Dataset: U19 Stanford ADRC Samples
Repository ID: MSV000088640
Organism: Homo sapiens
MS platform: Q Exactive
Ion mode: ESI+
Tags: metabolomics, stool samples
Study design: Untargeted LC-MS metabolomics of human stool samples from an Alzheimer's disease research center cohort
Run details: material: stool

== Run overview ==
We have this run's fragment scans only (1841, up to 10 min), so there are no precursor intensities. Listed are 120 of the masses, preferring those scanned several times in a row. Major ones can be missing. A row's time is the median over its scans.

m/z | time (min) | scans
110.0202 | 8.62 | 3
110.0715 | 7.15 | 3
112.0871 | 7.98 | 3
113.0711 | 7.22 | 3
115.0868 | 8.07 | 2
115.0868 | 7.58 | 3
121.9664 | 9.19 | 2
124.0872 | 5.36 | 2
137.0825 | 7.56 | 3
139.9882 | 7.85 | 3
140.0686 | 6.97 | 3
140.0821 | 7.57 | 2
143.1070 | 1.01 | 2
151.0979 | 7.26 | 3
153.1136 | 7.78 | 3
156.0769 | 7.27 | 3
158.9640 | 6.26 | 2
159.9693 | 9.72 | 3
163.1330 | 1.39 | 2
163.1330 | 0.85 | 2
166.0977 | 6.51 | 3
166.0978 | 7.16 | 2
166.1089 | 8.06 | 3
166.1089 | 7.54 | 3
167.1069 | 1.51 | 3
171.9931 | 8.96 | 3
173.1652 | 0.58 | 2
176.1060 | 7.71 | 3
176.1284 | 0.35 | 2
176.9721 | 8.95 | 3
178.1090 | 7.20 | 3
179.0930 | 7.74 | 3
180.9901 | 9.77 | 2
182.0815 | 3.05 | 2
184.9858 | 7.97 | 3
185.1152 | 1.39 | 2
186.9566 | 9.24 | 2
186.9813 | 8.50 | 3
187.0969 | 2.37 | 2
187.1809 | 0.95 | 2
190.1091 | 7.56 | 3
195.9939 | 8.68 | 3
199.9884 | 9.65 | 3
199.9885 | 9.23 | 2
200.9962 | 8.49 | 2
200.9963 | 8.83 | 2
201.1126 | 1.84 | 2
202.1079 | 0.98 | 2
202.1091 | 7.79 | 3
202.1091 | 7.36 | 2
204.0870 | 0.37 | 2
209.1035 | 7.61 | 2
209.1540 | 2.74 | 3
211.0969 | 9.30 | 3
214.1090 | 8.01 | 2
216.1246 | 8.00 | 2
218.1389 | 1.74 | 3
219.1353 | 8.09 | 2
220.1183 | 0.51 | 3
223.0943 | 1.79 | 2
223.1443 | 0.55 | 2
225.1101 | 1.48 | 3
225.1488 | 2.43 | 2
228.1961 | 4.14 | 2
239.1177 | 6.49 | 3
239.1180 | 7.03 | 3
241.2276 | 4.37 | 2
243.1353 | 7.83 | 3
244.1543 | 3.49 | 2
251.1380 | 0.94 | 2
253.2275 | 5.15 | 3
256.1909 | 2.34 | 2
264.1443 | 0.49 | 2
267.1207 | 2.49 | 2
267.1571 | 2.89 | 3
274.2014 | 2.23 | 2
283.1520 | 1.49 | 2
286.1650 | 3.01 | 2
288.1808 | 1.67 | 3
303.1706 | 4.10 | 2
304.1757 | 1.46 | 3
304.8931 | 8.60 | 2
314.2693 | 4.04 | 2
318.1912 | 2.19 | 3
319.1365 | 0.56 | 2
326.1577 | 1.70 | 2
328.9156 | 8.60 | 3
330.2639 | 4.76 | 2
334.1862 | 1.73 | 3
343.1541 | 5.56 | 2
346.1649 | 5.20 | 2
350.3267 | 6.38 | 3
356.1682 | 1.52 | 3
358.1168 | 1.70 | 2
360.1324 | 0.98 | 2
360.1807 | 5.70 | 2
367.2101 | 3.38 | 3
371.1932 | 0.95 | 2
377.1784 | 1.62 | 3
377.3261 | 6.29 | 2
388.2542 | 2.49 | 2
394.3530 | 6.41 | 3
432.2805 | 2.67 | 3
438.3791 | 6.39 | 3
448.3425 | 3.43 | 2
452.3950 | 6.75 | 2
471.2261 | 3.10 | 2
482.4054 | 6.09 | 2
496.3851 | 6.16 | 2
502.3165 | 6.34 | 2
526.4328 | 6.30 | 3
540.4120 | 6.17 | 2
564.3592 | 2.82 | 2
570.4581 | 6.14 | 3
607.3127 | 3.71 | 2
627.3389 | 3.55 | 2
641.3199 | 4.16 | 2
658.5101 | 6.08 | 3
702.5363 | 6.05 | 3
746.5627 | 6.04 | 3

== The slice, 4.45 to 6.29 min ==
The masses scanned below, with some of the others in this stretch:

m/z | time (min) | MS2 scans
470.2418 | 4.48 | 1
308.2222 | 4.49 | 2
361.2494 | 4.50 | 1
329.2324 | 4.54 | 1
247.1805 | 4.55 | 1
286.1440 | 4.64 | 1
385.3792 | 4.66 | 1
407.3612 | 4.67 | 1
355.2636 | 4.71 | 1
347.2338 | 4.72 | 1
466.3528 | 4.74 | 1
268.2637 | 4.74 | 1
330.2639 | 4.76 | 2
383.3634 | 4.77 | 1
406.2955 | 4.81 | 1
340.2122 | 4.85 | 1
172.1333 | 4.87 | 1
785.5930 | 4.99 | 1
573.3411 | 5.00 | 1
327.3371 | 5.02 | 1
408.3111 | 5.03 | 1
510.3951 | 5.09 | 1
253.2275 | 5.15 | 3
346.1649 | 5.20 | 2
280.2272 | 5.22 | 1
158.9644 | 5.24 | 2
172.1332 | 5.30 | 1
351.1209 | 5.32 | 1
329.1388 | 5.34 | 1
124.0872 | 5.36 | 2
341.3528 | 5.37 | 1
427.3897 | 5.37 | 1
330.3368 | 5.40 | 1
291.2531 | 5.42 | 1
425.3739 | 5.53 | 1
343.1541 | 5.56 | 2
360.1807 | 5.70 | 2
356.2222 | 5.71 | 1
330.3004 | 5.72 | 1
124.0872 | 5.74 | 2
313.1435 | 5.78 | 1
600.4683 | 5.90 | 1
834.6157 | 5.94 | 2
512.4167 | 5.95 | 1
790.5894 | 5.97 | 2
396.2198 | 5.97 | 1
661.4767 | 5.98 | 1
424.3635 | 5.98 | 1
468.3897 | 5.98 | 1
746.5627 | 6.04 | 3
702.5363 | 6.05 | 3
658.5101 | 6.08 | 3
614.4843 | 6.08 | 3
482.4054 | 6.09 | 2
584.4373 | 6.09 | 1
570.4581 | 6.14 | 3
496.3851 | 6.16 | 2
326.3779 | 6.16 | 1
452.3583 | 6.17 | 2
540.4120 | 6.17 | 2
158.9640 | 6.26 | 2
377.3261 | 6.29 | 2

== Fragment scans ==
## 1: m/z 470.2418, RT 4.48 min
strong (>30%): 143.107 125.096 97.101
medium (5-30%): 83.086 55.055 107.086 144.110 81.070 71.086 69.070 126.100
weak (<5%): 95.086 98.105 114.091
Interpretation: C20H40NO9S+; most likely C20H36O9S as [M+NH4]+. No structure assigned. Estimated probability 0.94. Likely class: Fatty Acyls.
Peak assignments: m/z 55.055 C4H7+; m/z 69.070 C5H9+; m/z 71.086 C5H11+; m/z 81.070 C6H9+; m/z 83.086 C6H11+; m/z 95.086 C7H11+; m/z 97.101 C7H13+; m/z 107.086 C8H11+; m/z 125.096 C8H13O+; m/z 143.107 C8H15O2+

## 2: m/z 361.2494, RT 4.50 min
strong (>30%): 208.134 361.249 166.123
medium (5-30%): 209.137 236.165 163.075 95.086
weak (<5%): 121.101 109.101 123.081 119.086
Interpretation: Tentative composition C21H33N2O3+. Estimated probability 0.81.
Peak assignments: m/z 95.086 C7H11+; m/z 109.101 C8H13+; m/z 119.086 C9H11+; m/z 121.101 C9H13+; m/z 123.081 C8H11O+; m/z 163.075 C10H11O2+ loss of C11H22N2O; m/z 166.123 C10H16NO+ loss of C11H17NO2; m/z 208.134 C12H18NO2+ loss of C9H15NO; m/z 236.165 C14H22NO2+ loss of C7H11NO; m/z 361.249 C21H33N2O3+ precursor
Structure candidates for C21H32N2O3 [M+H]+, most likely first: 0.13 O=C(CN1CC2(CCCCC2)CC1=O)CN1CC2(CCCCC2)CC1=O (in silico); 0.87 other

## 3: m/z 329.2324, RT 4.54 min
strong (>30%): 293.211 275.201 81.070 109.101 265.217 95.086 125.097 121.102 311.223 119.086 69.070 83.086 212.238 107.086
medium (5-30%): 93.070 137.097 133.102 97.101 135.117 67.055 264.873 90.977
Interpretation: The ion is C18H33O5+. Estimated probability 1.00.
Peak assignments: m/z 67.055 C5H7+; m/z 69.070 C5H9+; m/z 81.070 C6H9+; m/z 83.086 C6H11+; m/z 93.070 C7H9+; m/z 95.086 C7H11+; m/z 97.101 C7H13+; m/z 107.086 C8H11+; m/z 109.101 C8H13+; m/z 119.086 C9H11+; m/z 121.102 C9H13+; m/z 125.097 C8H13O+; m/z 133.102 C10H13+; m/z 135.117 C10H15+ loss of C8H18O5; m/z 137.097 C9H13O+ loss of C9H20O4; m/z 265.217 C17H29O2+ loss of CH2O2 + H2O; m/z 275.201 C18H27O2+ loss of 3 H2O; m/z 293.211 C18H29O3+ loss of 2 H2O; m/z 311.223 C18H31O4+ loss of H2O

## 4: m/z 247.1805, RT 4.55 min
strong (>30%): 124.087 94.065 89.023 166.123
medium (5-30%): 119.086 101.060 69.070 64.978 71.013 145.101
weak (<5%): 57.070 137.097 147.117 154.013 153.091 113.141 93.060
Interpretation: Low-mass fragments fit 166.123 C10H16NO+, 145.101 C11H13+, 119.086 C9H11+, 94.065 C6H8N+, 69.070 C5H9+.

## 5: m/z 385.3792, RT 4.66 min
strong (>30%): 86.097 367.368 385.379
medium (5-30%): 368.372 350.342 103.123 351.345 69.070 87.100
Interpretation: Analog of 3-hydroxylauroyl cadaverine (CCCCCCCCCC(O)CC(=O)NCCCCCN); mass difference +84.0939, +C6H12. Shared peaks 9, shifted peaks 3. So [M+H]+ of C23H48N2O2. The formula is firmer than the structure.
Peak assignments: m/z 69.070 C5H9+; m/z 86.097 C5H12N+; m/z 103.123 C5H15N2+; m/z 350.342 C23H44NO+ loss of H2O + NH3; m/z 367.368 C23H47N2O+ loss of H2O; m/z 385.379 C23H49N2O2+ precursor

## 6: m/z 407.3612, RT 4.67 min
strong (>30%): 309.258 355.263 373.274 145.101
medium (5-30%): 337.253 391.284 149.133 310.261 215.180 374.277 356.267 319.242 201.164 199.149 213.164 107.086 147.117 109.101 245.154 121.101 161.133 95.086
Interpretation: Comes out with scan 5, and the two masses fit one molecule, C23H48N2O2, as [M+H]+ there and [M+Na]+ here. That would make the ion C23H48N2NaO2+.

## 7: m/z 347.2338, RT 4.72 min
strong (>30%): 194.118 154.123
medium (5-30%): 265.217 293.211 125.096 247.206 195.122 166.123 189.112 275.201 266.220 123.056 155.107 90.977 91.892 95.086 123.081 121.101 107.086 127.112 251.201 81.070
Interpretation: Formula candidates: C20H31N2O3+ 0.31. Low-mass fragments fit 166.123 C10H16NO+, 155.107 C9H15O2+, 154.123 C9H16NO+, 127.112 C8H15O+, 125.096 C8H13O+, 123.081 C8H11O+, 123.056 C6H7N2O+, 121.101 C9H13+, 107.086 C8H11+, 95.086 C7H11+, 81.070 C6H9+.

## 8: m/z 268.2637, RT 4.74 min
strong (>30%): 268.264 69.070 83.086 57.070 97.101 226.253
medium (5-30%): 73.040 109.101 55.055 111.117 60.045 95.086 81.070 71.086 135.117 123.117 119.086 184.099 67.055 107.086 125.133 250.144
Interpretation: The ion is C17H34NO+. Estimated probability 0.99.
Peak assignments: m/z 55.055 C4H7+; m/z 57.070 C4H9+; m/z 60.045 C2H6NO+; m/z 67.055 C5H7+; m/z 69.070 C5H9+ loss of C12H25NO; m/z 71.086 C5H11+ loss of C12H23NO; m/z 81.070 C6H9+ loss of C11H25NO; m/z 83.086 C6H11+ loss of C11H23NO; m/z 95.086 C7H11+ loss of C10H23NO; m/z 97.101 C7H13+ loss of C10H21NO; m/z 107.086 C8H11+; m/z 109.101 C8H13+ loss of C9H21NO; m/z 111.117 C8H15+ loss of C9H19NO; m/z 119.086 C9H11+; m/z 123.117 C9H15+ loss of C8H19NO; m/z 125.133 C9H17+ loss of C8H17NO; m/z 135.117 C10H15+; m/z 226.253 C15H32N+ loss of C2H2O; m/z 268.264 C17H34NO+ precursor

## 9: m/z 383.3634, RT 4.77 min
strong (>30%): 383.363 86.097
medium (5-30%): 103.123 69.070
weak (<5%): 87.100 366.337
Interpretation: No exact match. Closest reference: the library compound, CCCCCCCCCCCCCCC(=O)NCCCCCN ([M+H]+ 327.3370), shifted by +56.0262 (+C3H4O). (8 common, 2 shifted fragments) Likely C23H46N2O2, observed as [M+H]+. The link is tentative.
Peak assignments: m/z 86.097 C5H12N+; m/z 103.123 C5H15N2+; m/z 366.337 C23H44NO2+ loss of NH3; m/z 383.363 C23H47N2O2+ precursor

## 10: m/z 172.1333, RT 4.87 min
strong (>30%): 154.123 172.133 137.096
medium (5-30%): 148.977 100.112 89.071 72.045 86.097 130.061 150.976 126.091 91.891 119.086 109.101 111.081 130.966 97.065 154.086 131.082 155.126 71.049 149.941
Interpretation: Likely gabapentin, NCC1(CC(=O)O)CCCCC1 (C9H17NO2, [M+H]+). Estimated probability 0.90. Likely class: Carboxylic acids and derivatives.
Peak assignments: m/z 71.049 C4H7O+ loss of C5H11NO; m/z 72.045 C3H6NO+ loss of C6H12O; m/z 86.097 C5H12N+ loss of C4H6O2; m/z 97.065 C6H9O+ loss of C3H9NO; m/z 100.112 C6H14N+ loss of C3H4O2; m/z 109.101 C8H13+ loss of CH5NO2; m/z 111.081 C7H11O+ loss of C2H7NO; m/z 119.086 C9H11+ loss of 2 H2O + NH3; m/z 126.091 C7H12NO+ loss of C2H6O; m/z 137.096 C9H13O+ loss of H2O + NH3; m/z 154.123 C9H16NO+ loss of H2O; m/z 172.133 C9H18NO2+ precursor
Structure candidates for C9H17NO2 [M+H]+, most likely first: 0.90 gabapentin, NCC1(CC(=O)O)CCCCC1; 0.10 other

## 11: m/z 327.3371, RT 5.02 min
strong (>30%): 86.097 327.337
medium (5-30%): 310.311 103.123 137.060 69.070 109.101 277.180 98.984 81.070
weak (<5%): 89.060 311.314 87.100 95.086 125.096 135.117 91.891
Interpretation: C20H43N2O+; most likely C20H42N2O as [M+H]+. No structure assigned. Estimated probability 0.94. Likely class: Fatty Acyls.
Peak assignments: m/z 69.070 C5H9+; m/z 81.070 C6H9+; m/z 86.097 C5H12N+; m/z 95.086 C7H11+; m/z 103.123 C5H15N2+; m/z 109.101 C8H13+; m/z 125.096 C8H13O+; m/z 135.117 C10H15+; m/z 310.311 C20H40NO+ loss of NH3; m/z 327.337 C20H43N2O+ precursor

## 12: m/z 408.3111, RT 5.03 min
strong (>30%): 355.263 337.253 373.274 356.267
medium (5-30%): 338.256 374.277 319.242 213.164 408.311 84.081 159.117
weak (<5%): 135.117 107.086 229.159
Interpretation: The ion is C24H42NO4+. Estimated probability 1.00. Likely class: Steroids and steroid derivatives.
Peak assignments: m/z 107.086 C8H11+; m/z 135.117 C10H15+; m/z 159.117 C12H15+; m/z 213.164 C16H21+; m/z 319.242 C24H31+; m/z 337.253 C24H33O+; m/z 355.263 C24H35O2+ loss of 2 H2O + NH3; m/z 373.274 C24H37O3+ loss of H2O + NH3; m/z 408.311 C24H42NO4+ precursor

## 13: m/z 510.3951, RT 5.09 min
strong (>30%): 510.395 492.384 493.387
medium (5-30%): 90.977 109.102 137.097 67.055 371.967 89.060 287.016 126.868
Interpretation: Tentative composition C33H52NO3+. Estimated probability 0.86.
Peak assignments: m/z 67.055 C5H7+; m/z 109.102 C8H13+; m/z 137.097 C9H13O+; m/z 492.384 C33H50NO2+ loss of H2O; m/z 510.395 C33H52NO3+ precursor

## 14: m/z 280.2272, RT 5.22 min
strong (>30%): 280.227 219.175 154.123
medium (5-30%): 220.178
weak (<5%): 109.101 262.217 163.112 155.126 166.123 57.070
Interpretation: C17H30NO2+; most likely C17H29NO2 as [M+H]+. No structure assigned. Estimated probability 0.87.
Peak assignments: m/z 57.070 C4H9+; m/z 109.101 C8H13+ loss of C9H17NO2; m/z 154.123 C9H16NO+ loss of C8H14O; m/z 163.112 C11H15O+ loss of C6H15NO; m/z 166.123 C10H16NO+ loss of C7H14O; m/z 219.175 C15H23O+ loss of C2H7NO; m/z 262.217 C17H28NO+ loss of H2O; m/z 280.227 C17H30NO2+ precursor

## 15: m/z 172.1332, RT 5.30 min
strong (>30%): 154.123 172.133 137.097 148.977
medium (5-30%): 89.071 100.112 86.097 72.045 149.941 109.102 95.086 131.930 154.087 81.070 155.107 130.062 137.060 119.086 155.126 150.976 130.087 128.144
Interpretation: Likely gabapentin, NCC1(CC(=O)O)CCCCC1 (C9H17NO2, [M+H]+). Estimated probability 0.89. Likely class: Carboxylic acids and derivatives.
Peak assignments: m/z 72.045 C3H6NO+ loss of C6H12O; m/z 81.070 C6H9+ loss of C3H9NO2; m/z 86.097 C5H12N+ loss of C4H6O2; m/z 95.086 C7H11+ loss of C2H7NO2; m/z 100.112 C6H14N+ loss of C3H4O2; m/z 109.102 C8H13+ loss of CH5NO2; m/z 119.086 C9H11+ loss of 2 H2O + NH3; m/z 128.144 C8H18N+ loss of CO2; m/z 130.087 C6H12NO2+ loss of C3H6; m/z 137.097 C9H13O+ loss of H2O + NH3; m/z 154.123 C9H16NO+ loss of H2O; m/z 155.107 C9H15O2+ loss of NH3; m/z 172.133 C9H18NO2+ precursor
Structure candidates for C9H17NO2 [M+H]+, most likely first: 0.89 gabapentin, NCC1(CC(=O)O)CCCCC1; 0.11 other

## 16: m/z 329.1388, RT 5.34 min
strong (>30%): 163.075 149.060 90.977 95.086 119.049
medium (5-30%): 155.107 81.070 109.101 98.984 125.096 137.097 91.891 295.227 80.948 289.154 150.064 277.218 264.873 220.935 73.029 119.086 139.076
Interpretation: C19H21O5+; most likely C19H20O5 as [M+H]+. No structure assigned. Estimated probability 0.90.
Peak assignments: m/z 73.029 C3H5O2+; m/z 81.070 C6H9+; m/z 95.086 C7H11+; m/z 109.101 C8H13+; m/z 119.049 C8H7O+; m/z 119.086 C9H11+; m/z 125.096 C8H13O+; m/z 137.097 C9H13O+ loss of C10H8O4; m/z 139.076 C8H11O2+ loss of C11H10O3; m/z 149.060 C9H9O2+ loss of C10H12O3; m/z 155.107 C9H15O2+ loss of C10H6O3; m/z 163.075 C10H11O2+ loss of C9H10O3
Structure candidates for C19H20O5 [M+H]+, most likely first: 0.18 2-(2-benzoyloxyethoxy)ethyl 4-methylbenzoate, Cc1ccc(C(=O)OCCOCCOC(=O)c2ccccc2)cc1; 0.82 other

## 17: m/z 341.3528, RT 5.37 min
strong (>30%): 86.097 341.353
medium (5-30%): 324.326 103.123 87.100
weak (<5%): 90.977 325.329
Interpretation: C21H45N2O+; most likely C21H44N2O as [M+H]+. No structure assigned. Estimated probability 0.98. Likely class: Fatty Acyls.
Peak assignments: m/z 86.097 C5H12N+; m/z 103.123 C5H15N2+; m/z 324.326 C21H42NO+ loss of NH3; m/z 341.353 C21H45N2O+ precursor
Structure candidates for C21H44N2O [M+H]+, most likely first: 0.11 N-(5-aminopentyl)hexadecanamide, CCCCCCCCCCCCCCCC(=O)NCCCCCN (in silico); 0.89 other

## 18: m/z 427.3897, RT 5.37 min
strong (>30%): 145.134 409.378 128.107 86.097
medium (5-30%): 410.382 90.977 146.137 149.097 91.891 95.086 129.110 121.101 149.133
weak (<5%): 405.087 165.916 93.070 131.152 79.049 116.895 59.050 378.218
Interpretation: C25H51N2O3+; most likely C25H50N2O3 as [M+H]+. No structure assigned. Estimated probability 0.97.
Peak assignments: m/z 59.050 C3H7O+; m/z 86.097 C5H12N+; m/z 93.070 C7H9+; m/z 95.086 C7H11+; m/z 121.101 C9H13+; m/z 128.107 C7H14NO+; m/z 145.134 C7H17N2O+; m/z 149.097 C10H13O+; m/z 149.133 C11H17+; m/z 409.378 C25H49N2O2+ loss of H2O
Structure candidates for C25H50N2O3 [M+H]+, most likely first: 0.13 CCCCCCC(O)CCCCCCCCCCC(=O)NCCCCCNC(C)=O (in silico); 0.87 other

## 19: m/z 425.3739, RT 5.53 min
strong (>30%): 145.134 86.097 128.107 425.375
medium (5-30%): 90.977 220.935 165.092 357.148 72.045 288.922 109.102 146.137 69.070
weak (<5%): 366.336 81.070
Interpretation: C25H49N2O3+; most likely C25H48N2O3 as [M+H]+. No structure assigned. Estimated probability 0.91.
Peak assignments: m/z 69.070 C5H9+; m/z 72.045 C3H6NO+; m/z 81.070 C6H9+; m/z 86.097 C5H12N+; m/z 109.102 C8H13+; m/z 128.107 C7H14NO+; m/z 145.134 C7H17N2O+; m/z 165.092 C10H13O2+; m/z 425.375 C25H49N2O3+ precursor

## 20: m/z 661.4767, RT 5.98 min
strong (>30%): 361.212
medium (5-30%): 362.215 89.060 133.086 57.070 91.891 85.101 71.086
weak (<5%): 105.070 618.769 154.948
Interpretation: Low-mass fragments fit 133.086 C6H13O3+, 89.060 C4H9O2+, 85.101 C6H13+, 71.086 C5H11+, 57.070 C4H9+.

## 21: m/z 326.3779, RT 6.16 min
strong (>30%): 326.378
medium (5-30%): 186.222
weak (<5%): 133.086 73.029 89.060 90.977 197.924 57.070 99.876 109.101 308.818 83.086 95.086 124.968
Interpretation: [M]+ of C22H48N; a weak lead is Didecyl-dimethylammonium, CCCCCCCCCC[N+](C)(C)CCCCCCCCCC or something close to it.

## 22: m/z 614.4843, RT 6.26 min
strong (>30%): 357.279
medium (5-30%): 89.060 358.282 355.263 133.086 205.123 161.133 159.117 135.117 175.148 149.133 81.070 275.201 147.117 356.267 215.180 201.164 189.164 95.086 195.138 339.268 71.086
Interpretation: C31H68NO10+; most likely C31H64O10 as [M+NH4]+. No structure assigned.

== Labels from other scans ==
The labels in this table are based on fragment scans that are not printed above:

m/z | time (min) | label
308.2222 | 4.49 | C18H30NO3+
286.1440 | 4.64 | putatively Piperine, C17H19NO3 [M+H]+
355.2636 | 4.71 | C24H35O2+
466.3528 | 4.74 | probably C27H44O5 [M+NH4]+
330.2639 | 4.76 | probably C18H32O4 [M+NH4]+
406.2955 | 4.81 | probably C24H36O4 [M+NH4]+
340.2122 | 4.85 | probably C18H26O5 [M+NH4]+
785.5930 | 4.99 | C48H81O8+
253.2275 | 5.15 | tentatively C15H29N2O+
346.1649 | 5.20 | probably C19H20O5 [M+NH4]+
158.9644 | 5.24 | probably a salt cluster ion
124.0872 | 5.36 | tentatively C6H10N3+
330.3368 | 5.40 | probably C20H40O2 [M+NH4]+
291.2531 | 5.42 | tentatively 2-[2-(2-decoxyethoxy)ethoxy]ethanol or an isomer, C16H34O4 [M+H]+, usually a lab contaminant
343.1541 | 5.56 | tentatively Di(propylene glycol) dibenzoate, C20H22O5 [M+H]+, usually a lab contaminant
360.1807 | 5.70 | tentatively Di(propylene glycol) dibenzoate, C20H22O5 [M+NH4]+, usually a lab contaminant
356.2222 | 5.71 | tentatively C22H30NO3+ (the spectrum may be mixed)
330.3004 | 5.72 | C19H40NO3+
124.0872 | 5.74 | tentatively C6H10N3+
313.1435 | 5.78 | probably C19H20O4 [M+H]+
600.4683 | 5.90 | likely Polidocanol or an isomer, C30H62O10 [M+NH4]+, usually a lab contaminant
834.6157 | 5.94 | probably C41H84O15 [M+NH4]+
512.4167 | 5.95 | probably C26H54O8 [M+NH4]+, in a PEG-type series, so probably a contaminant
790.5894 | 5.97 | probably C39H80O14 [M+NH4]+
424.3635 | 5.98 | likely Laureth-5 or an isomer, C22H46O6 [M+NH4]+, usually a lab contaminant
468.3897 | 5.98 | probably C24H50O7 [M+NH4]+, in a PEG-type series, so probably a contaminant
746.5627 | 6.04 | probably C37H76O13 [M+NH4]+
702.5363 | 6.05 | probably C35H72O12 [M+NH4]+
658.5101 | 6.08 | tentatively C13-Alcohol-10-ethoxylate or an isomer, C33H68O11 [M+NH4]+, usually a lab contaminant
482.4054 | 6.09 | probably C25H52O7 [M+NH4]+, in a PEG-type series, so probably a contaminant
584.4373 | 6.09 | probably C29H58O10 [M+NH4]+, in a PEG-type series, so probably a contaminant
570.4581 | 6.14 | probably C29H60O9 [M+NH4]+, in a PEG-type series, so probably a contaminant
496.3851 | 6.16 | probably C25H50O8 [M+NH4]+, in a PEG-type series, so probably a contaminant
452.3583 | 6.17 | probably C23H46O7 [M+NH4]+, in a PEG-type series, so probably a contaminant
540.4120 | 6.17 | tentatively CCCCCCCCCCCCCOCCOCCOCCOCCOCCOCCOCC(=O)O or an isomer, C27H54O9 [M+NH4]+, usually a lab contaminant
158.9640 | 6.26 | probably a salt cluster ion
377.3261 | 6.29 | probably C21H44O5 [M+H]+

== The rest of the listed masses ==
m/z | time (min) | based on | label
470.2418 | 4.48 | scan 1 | probably C20H36O9S [M+NH4]+
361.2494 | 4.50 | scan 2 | tentatively C21H33N2O3+
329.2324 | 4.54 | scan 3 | C18H33O5+
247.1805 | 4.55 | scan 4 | unknown
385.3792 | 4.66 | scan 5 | probably C23H48N2O2 [M+H]+
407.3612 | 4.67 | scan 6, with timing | probably [M+Na]+ of the molecule that gives 385.3792 (C23H48N2O2)
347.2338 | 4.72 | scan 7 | unknown
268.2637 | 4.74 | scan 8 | C17H34NO+
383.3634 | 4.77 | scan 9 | probably C23H46N2O2 [M+H]+
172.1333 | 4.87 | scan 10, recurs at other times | likely gabapentin, C9H17NO2 [M+H]+ (perhaps background, or a peak's tail)
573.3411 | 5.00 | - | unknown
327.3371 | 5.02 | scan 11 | probably C20H42N2O [M+H]+
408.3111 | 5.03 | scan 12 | C24H42NO4+
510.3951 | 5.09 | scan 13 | tentatively C33H52NO3+
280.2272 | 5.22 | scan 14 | probably C17H29NO2 [M+H]+
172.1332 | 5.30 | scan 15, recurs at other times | likely gabapentin, C9H17NO2 [M+H]+ (perhaps background, or a peak's tail)
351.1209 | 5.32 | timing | probably [M+Na]+ of the molecule that gives 329.1388 (C19H20O5)
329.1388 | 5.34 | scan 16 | probably C19H20O5 [M+H]+
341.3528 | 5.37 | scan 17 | probably C21H44N2O [M+H]+
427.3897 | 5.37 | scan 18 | probably C25H50N2O3 [M+H]+
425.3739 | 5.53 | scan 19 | probably C25H48N2O3 [M+H]+
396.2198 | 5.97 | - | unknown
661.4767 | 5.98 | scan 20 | unknown
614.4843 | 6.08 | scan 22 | probably C31H64O10 [M+NH4]+
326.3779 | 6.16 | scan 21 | tentatively Didecyl-dimethylammonium or an isomer, C22H48N [M]+, usually a lab contaminant

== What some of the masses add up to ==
- At 4.66 min, 2 masses probably come from one molecule, C23H48N2O2: 385.3792 [M+H]+ and 407.3612 [M+Na]+.
- At 5.34 min, 2 masses probably come from one molecule, C19H20O5: 329.1388 [M+H]+ and 351.1209 [M+Na]+.